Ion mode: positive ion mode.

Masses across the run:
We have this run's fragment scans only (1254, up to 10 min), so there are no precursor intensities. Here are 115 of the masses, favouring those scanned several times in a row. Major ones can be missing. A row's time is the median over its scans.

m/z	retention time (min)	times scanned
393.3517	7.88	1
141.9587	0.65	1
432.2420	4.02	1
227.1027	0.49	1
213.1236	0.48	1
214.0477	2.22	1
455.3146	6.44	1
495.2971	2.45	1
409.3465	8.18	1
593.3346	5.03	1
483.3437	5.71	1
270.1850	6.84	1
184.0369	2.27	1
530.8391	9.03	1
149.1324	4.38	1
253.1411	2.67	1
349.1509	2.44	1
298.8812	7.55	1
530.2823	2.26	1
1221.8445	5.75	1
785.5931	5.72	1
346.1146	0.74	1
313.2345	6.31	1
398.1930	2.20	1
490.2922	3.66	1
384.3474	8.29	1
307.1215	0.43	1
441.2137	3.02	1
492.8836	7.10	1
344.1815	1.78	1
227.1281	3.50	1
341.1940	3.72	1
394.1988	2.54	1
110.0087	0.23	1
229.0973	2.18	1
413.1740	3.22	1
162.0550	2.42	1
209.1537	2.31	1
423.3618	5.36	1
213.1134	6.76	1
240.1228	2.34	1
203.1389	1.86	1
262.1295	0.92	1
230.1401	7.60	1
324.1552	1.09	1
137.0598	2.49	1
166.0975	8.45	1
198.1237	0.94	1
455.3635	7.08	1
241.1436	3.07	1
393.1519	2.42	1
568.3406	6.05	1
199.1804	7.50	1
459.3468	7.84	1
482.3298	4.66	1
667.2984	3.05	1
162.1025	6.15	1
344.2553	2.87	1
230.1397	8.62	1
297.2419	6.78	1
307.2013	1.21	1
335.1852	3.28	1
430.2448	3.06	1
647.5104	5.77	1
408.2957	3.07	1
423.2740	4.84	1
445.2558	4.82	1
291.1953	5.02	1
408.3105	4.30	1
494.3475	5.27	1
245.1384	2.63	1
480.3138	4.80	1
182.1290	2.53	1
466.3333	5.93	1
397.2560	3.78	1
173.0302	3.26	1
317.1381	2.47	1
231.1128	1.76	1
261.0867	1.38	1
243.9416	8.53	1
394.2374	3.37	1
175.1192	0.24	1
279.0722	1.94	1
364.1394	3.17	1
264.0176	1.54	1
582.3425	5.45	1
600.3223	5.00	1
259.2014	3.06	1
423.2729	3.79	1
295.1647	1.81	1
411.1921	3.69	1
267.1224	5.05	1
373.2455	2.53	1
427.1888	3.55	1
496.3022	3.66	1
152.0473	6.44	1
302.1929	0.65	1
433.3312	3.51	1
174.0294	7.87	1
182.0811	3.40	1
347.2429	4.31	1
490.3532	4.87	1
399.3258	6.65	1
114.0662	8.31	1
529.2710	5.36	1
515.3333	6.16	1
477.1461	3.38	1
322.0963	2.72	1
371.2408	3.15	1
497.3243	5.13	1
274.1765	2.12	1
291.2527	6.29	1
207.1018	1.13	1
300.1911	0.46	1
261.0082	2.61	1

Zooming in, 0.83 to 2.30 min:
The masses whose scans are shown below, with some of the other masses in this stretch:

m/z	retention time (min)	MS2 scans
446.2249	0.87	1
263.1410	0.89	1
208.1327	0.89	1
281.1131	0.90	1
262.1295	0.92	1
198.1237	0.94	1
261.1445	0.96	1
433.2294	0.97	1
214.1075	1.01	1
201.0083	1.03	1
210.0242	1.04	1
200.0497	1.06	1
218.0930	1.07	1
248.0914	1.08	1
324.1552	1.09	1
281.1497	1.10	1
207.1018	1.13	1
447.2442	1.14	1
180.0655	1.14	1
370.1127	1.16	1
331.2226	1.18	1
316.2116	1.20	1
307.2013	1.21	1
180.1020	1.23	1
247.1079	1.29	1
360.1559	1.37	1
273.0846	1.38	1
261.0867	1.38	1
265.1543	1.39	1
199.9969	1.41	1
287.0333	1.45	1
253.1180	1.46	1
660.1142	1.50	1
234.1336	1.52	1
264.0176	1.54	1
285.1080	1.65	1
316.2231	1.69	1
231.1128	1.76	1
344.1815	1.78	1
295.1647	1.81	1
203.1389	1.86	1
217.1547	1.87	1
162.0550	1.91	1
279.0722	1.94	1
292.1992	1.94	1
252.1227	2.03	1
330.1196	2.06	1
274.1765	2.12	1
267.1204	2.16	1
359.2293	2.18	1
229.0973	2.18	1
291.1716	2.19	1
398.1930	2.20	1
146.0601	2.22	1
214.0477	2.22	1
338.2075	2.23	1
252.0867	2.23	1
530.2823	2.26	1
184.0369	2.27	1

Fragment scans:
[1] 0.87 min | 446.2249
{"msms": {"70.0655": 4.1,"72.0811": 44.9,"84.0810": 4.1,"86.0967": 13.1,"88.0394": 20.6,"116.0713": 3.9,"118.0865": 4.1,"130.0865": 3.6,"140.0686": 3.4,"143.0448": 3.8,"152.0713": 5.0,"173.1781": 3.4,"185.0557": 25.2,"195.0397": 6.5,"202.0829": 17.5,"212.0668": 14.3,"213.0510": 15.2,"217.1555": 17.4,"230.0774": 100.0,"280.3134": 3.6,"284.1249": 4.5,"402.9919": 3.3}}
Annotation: Fragments: 230.0774 C8H12N3O5+, 185.0557 C7H9N2O4+, 72.0811 C4H10N+. C18H32N5O8+; most likely C18H31N5O8 as [M+H]+. No structure assigned. Estimated probability 0.98.
Ranked candidates for C18H31N5O8 [M+H]+:
  CC(C)C(NC(=O)C(NC(=O)C(CC(N)=O)NC(=O)C(N)CC(=O)O)C(C)C)C(=O)O (in silico): 18%
  something else: 82%

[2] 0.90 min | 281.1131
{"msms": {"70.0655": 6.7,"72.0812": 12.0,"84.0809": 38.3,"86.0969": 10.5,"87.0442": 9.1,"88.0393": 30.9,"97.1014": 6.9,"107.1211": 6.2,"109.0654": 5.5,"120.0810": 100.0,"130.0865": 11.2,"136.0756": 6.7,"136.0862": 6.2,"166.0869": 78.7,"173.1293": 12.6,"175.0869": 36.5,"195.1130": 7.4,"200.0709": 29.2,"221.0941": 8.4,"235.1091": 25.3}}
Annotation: Level 3: C13H16N2O5 | [M+H]+ | Asp-Phe or isomer | NC(CC(=O)O)C(O)=NC(Cc1ccccc1)C(=O)O. Compound class: Organic acids and derivatives > Carboxylic acids and derivatives.

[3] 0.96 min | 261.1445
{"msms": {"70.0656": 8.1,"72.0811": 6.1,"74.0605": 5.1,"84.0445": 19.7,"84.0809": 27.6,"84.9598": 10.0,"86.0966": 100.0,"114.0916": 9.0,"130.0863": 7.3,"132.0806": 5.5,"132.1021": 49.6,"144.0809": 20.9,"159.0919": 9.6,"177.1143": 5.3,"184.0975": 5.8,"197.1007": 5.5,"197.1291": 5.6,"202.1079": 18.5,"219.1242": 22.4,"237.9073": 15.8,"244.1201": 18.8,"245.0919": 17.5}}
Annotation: Fragments: 132.1021 C6H14NO2+, 86.0966 C5H12N+, 84.0809 C5H10N+. C11H21N2O5+; most likely C11H20N2O5 as [M+H]+. No structure assigned. Estimated probability 0.99.
Ranked candidates for C11H20N2O5 [M+H]+:
  gamma-Glutamylleucine, CC(C)CC(NC(=O)CCC(N)C(=O)O)C(=O)O: 22%
  gamma-Glu-Ile, CCC(C)C(NC(=O)CCC(N)C(=O)O)C(=O)O: 8%
  Leu-Glu, CC(C)CC(N)C(=O)NC(CCC(=O)O)C(=O)O: 4%
  glutamylisoleucine, CCC(C)C(NC(=O)C(N)CCC(=O)O)C(=O)O: 4%
  something else: 62%

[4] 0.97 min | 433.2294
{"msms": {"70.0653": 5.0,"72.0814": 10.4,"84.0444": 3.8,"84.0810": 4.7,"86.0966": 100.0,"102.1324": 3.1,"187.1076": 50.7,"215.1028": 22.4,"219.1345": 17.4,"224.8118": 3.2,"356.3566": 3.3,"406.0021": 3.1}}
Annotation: Fragment formulas: 219.1345 C9H19N2O4+, 215.1028 C9H15N2O4+, 187.1076 C8H15N2O3+, 86.0966 C5H12N+, 72.0814 C4H10N+, 70.0653 C4H8N+. C18H33N4O8+; most likely C18H32N4O8 as [M+H]+. No structure assigned. Estimated probability 0.99. Class: Polypeptides.
Ranked candidates for C18H32N4O8 [M+H]+:
  CCC(C)C(NC(=O)C(NC(=O)C(N)CC(=O)O)C(C)C)C(=O)NC(CO)C(=O)O (in silico): 6%
  CC(C)CC(NC(=O)C(NC(=O)C(N)CC(=O)O)C(C)C)C(=O)NC(CO)C(=O)O (in silico): 4%
  something else: 90%

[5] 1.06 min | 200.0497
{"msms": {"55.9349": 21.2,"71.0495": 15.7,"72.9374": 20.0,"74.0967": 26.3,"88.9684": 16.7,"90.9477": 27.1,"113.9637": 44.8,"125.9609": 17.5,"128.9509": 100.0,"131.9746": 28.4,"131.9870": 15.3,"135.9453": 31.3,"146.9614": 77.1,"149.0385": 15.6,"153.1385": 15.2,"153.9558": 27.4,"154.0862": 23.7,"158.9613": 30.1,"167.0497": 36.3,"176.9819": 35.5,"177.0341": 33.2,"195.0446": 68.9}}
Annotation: Precursor loses C5H8 to 131.9870. Fragments with one fitting formula: 71.0495 C4H7O+. No confident formula. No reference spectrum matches.

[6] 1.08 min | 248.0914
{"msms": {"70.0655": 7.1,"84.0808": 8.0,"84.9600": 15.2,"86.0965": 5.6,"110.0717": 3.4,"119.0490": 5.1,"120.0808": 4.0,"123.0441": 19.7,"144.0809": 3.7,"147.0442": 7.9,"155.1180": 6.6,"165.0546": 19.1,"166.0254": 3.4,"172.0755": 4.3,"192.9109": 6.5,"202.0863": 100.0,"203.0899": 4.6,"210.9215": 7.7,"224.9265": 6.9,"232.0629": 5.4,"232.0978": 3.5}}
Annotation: Fragments: 202.0863 C12H12NO2+, 165.0546 C9H9O3+, 123.0441 C7H7O2+, 84.0808 C5H10N+. C13H14NO4+; most likely C13H13NO4 as [M+H]+. No structure assigned. Estimated probability 0.90.
Ranked candidates for C13H13NO4 [M+H]+:
  2-(but-2-ynoylamino)-3-(4-hydroxyphenyl)propanoic acid, CC#CC(=O)NC(Cc1ccc(O)cc1)C(=O)O: 38%
  something else: 62%

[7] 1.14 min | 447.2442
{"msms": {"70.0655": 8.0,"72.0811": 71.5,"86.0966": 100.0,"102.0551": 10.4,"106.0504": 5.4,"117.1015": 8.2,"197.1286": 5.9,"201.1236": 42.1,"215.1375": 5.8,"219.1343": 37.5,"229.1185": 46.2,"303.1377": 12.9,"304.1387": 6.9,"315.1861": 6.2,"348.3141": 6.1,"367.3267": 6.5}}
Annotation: Assigned ions: 229.1185 C10H17N2O4+, 201.1236 C9H17N2O3+, 86.0966 C5H12N+, 72.0811 C4H10N+. C19H35N4O8+; most likely C19H34N4O8 as [M+H]+. No structure assigned. Estimated probability 0.99. Class: Polypeptides.
Ranked candidates for C19H34N4O8 [M+H]+:
  CCC(C)C(NC(=O)C(CCC(=O)O)NC(=O)C(N)C(C)C)C(=O)NC(CO)C(=O)O (in silico): 16%
  something else: 84%

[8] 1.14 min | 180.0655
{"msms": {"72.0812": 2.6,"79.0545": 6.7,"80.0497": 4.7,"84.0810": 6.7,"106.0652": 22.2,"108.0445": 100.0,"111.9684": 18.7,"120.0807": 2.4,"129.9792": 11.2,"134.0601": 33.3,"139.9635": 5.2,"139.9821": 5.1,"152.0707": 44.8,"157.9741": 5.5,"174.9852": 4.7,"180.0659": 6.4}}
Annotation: Fragment formulas: 152.0707 C8H10NO2+, 134.0601 C8H8NO+, 108.0445 C6H6NO+, 106.0652 C7H8N+. Ion formula C9H10NO3+; adduct and structure open. Estimated probability 0.99.
Ranked candidates:
  2-[2-formyl-5-(hydroxymethyl)pyrrol-1-yl]propanoic acid, CC(C(=O)O)n1c(C=O)ccc1CO as [M+H-H2O]+ (in silico): 8%
  CC1C(=O)OCc2ccc(C=O)n21 as [M+H]+: 4%
  something else: 88%

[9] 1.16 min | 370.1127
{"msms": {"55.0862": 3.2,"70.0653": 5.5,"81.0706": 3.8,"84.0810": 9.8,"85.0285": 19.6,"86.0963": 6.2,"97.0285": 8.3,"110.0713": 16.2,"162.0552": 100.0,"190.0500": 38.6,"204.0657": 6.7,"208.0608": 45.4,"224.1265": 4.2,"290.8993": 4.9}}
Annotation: Assigned product ions: 208.0608 C10H10NO4+, 162.0552 C9H8NO2+. C16H20NO9+; most likely C16H19NO9 as [M+H]+. No structure assigned. Estimated probability 0.99.
Ranked candidates for C16H19NO9 [M+H]+:
  7-hydroxy-2-oxindole-3-acetic acid beta-glucoside, O=C(O)CC1C(=O)Nc2c(OC3OC(CO)C(O)C(O)C3O)cccc21: 22%
  something else: 78%

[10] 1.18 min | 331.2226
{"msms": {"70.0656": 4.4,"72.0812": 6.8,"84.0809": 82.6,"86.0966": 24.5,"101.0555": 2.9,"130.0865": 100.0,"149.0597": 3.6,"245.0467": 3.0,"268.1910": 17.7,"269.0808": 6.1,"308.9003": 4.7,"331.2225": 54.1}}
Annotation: Assigned ions: 268.1910 C15H26NO3+, 130.0865 C6H12NO2+, 86.0966 C5H12N+, 84.0809 C5H10N+, 72.0812 C4H10N+, 70.0656 C4H8N+. C16H31N2O5+; most likely C16H30N2O5 as [M+H]+. No structure assigned. Estimated probability 0.96. Class: Carboxylic acids and derivatives.
Ranked candidates for C16H30N2O5 [M+H]+:
  NC(CCCCNC(=O)CCCCCCCCC(=O)O)C(=O)O (in silico): 12%
  NCCCCC(NC(=O)CCCCCCCCC(=O)O)C(=O)O (in silico): 7%
  something else: 81%

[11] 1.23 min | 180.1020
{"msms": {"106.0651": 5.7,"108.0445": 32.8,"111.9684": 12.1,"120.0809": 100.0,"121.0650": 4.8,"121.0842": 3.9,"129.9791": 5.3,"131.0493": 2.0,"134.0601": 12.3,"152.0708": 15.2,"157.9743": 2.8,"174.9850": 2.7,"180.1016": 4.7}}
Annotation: C10H14NO2+; most likely C10H13NO2 as [M+H]+. No structure assigned. Estimated probability 0.95.
Ranked candidates for C10H13NO2 [M+H]+:
  N-[4-(2-hydroxyethyl)phenyl]acetamide, CC(=O)Nc1ccc(CCO)cc1: 6%
  Methyl l-phenylalaninate, COC(=O)C(N)Cc1ccccc1: 4%
  something else: 90%

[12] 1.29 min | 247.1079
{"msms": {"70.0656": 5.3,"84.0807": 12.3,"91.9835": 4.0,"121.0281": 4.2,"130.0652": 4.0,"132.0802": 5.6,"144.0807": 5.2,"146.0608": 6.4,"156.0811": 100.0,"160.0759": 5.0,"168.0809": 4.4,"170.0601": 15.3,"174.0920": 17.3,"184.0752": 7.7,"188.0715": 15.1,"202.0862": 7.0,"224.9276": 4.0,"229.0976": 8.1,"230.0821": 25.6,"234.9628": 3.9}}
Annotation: Assigned product ions: 230.0821 C13H12NO3+, 188.0715 C11H10NO2+, 174.0920 C11H12NO+, 170.0601 C11H8NO+, 156.0811 C11H10N+, 84.0807 C5H10N+. C13H15N2O3+; most likely C13H14N2O3 as [M+H]+. No structure assigned. Estimated probability 0.93.
Ranked candidates for C13H14N2O3 [M+H]+:
  O=C(O)C1Cc2c([nH]c3ccccc23)C(CO)N1: 43%
  2-amino-5-(1H-indol-3-yl)-4-oxopentanoic acid, NC(CC(=O)Cc1c[nH]c2ccccc12)C(=O)O: 4%
  something else: 53%

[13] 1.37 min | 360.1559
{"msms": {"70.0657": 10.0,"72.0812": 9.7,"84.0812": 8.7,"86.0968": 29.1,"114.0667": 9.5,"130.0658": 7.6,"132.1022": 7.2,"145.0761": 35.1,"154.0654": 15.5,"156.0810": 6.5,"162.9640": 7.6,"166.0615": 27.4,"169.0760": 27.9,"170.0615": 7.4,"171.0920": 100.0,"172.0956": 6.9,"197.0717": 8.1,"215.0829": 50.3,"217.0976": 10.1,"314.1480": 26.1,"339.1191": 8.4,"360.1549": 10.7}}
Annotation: Assigned ions: 171.0920 C11H11N2+, 169.0760 C11H9N2+, 166.0615 C7H8N3O2+, 154.0654 C11H8N+, 145.0761 C9H9N2+, 86.0968 C5H12N+. C18H22N3O5+; most likely C18H21N3O5 as [M+H]+. No structure assigned. Estimated probability 0.90.
Ranked candidates for C18H21N3O5 [M+H]+:
  CC(C)C(NC(=O)C1Cc2c([nH]c3ccccc23)C(C(=O)O)N1)C(=O)O (in silico): 10%
  something else: 90%

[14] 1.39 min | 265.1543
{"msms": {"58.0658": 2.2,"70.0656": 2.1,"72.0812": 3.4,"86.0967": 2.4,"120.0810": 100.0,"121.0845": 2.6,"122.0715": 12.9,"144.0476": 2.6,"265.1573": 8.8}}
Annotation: Marker ions: 120.0810 phenylalanine immonium, 72.0812 valine immonium. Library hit: Phenylalanylvaline; C14H20N2O3; [M+H]+; CC(C)C(NC(=O)C(N)Cc1ccccc1)C(=O)O. Belongs to Carboxylic acids and derivatives.

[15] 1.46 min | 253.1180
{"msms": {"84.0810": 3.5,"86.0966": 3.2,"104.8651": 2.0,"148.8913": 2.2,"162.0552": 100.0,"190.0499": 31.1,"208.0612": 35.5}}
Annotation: C12H17N2O4+; most likely C12H13NO4 as [M+NH4]+. No structure assigned. Estimated probability 0.98.

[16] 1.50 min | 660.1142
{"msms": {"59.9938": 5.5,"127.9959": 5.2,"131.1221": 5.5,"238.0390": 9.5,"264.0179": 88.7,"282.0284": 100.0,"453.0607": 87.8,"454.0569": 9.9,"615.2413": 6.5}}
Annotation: Candidate ion formulas, none certain: C20H32NNaO20P+ 0.20. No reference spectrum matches.

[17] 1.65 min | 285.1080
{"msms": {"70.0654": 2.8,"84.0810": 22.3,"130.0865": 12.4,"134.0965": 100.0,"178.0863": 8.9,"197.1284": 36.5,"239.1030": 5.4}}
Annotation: Fragment formulas: 239.1030 C11H15N2O4+, 197.1284 C10H17N2O2+, 178.0863 C10H12NO2+, 134.0965 C9H12N+, 130.0865 C6H12NO2+, 84.0810 C5H10N+. Level 4: C12H16N2O6 | [M+H]+.

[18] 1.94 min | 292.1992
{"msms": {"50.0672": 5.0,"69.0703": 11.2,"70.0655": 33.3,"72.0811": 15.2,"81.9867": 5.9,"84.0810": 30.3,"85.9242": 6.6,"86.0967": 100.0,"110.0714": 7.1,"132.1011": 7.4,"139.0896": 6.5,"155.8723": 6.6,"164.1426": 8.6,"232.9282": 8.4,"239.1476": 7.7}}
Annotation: Fragments with one fitting formula: 86.0967 C5H12N+, 84.0810 C5H10N+, 72.0811 C4H10N+, 70.0655 C4H8N+, 69.0703 C5H9+. Possible markers: 86.0967 (leucine or isoleucine immonium), 84.0810 (lysine or pipecolate immonium), 70.0655 (proline immonium). No confident formula. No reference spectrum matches.

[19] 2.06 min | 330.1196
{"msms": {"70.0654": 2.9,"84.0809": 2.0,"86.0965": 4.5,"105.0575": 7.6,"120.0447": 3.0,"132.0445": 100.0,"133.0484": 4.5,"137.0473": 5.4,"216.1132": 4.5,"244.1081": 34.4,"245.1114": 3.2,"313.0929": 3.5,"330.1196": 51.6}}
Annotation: Fragment formulas: 244.1081 C13H14N3O2+, 216.1132 C12H14N3O+, 132.0445 C8H6NO+. Precursor ion composition C15H16N5O4+; no structure assigned.

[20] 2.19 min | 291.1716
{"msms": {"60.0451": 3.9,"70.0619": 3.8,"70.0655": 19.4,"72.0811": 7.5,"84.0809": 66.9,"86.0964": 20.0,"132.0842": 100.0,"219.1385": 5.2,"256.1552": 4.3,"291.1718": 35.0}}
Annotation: Fragment formulas: 132.0842 C6H14NS+, 86.0964 C5H12N+, 84.0809 C5H10N+, 70.0655 C4H8N+. Ion formula probably C13H27N2O3S+. Estimated probability 0.67.

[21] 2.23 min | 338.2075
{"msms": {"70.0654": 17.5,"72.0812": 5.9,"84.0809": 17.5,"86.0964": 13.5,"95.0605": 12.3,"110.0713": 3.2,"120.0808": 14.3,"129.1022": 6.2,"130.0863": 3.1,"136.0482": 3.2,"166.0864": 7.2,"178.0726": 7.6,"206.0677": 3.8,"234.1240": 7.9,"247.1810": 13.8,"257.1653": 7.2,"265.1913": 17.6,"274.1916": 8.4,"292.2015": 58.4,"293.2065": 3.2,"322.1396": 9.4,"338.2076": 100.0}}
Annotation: Fragment formulas: 292.2015 C16H26N3O2+, 265.1913 C15H25N2O2+, 84.0809 C5H10N+, 70.0654 C4H8N+. Ion formula probably C17H28N3O4+. Estimated probability 0.78.

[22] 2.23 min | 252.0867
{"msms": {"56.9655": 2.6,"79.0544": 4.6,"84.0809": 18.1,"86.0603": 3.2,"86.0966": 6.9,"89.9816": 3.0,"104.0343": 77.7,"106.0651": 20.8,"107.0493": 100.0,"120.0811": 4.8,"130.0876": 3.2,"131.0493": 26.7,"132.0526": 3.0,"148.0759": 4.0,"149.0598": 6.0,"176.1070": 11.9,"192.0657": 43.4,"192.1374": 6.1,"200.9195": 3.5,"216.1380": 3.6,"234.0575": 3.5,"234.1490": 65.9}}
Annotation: Assigned product ions: 192.0657 C10H10NO3+, 131.0493 C9H7O+, 107.0493 C7H7O+, 106.0651 C7H8N+, 104.0343 C3H6NO3+, 84.0809 C5H10N+. C12H14NO5+; most likely C12H13NO5 as [M+H]+. No structure assigned. Estimated probability 0.97.
Ranked candidates for C12H13NO5 [M+H]+:
  O=C(O)CC(=O)NC(CC(=O)O)c1ccccc1 (in silico): 17%
  something else: 83%

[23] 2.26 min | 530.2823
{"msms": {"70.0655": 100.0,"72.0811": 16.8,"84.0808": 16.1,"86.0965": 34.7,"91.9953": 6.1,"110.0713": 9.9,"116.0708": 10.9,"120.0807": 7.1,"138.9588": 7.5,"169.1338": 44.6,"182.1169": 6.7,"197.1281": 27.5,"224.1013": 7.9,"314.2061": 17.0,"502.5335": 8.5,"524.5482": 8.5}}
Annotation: Assigned ions: 197.1281 C10H17N2O2+, 169.1338 C9H17N2O+, 86.0965 C5H12N+, 84.0808 C5H10N+, 72.0811 C4H10N+, 70.0655 C4H8N+. C23H40N5O9+; most likely C23H39N5O9 as [M+H]+. No structure assigned. Estimated probability 0.92. Class: Polypeptides.

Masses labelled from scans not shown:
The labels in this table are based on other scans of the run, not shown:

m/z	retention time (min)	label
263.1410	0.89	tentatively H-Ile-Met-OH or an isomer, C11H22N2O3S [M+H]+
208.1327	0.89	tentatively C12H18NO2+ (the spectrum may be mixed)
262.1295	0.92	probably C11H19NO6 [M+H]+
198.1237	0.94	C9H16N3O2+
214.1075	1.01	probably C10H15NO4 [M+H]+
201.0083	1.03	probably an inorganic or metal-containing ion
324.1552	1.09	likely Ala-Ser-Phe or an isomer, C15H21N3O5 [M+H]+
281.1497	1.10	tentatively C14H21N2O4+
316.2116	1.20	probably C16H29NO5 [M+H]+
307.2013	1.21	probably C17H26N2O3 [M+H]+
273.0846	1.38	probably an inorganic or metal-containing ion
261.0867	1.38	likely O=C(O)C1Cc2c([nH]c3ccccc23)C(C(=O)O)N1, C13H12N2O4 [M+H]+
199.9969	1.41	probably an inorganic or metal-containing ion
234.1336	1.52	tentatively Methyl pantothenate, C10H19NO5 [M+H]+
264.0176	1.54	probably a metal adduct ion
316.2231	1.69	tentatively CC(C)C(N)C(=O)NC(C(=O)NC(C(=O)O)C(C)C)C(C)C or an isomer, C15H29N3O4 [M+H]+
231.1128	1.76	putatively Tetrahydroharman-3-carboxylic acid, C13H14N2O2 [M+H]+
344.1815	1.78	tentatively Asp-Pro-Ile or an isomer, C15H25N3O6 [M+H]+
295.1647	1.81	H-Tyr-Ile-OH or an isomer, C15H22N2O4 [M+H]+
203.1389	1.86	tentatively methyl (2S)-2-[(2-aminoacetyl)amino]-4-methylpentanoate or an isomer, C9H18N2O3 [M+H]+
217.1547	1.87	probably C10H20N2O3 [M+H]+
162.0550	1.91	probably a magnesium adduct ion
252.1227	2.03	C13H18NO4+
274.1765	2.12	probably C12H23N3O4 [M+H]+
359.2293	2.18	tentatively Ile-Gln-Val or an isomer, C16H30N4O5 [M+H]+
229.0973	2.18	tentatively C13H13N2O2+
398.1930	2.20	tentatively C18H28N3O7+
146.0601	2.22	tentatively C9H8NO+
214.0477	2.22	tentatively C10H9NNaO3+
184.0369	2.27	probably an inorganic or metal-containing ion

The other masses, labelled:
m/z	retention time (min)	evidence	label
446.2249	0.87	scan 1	probably C18H31N5O8 [M+H]+
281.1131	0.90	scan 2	tentatively Asp-Phe or an isomer, C13H16N2O5 [M+H]+
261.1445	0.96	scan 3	probably C11H20N2O5 [M+H]+
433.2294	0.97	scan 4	probably C18H32N4O8 [M+H]+
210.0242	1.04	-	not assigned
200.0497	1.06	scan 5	not assigned
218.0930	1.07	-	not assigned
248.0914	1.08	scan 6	probably C13H13NO4 [M+H]+
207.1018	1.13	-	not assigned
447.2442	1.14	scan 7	probably C19H34N4O8 [M+H]+
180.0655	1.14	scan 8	C9H10NO3+
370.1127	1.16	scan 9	probably C16H19NO9 [M+H]+
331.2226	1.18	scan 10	probably C16H30N2O5 [M+H]+
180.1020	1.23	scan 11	probably C10H13NO2 [M+H]+
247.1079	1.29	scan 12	probably C13H14N2O3 [M+H]+
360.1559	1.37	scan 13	probably C18H21N3O5 [M+H]+
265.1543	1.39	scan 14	putatively Phenylalanylvaline, C14H20N2O3 [M+H]+
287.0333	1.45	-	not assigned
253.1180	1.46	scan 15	probably C12H13NO4 [M+NH4]+
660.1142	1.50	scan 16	not assigned
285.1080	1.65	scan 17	probably C12H16N2O6 [M+H]+
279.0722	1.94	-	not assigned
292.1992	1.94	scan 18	not assigned
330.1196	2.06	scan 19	C15H16N5O4+
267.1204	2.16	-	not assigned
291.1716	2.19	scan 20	tentatively C13H27N2O3S+
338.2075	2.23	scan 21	tentatively C17H28N3O4+
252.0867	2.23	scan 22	probably C12H13NO5 [M+H]+
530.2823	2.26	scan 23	probably C23H39N5O9 [M+H]+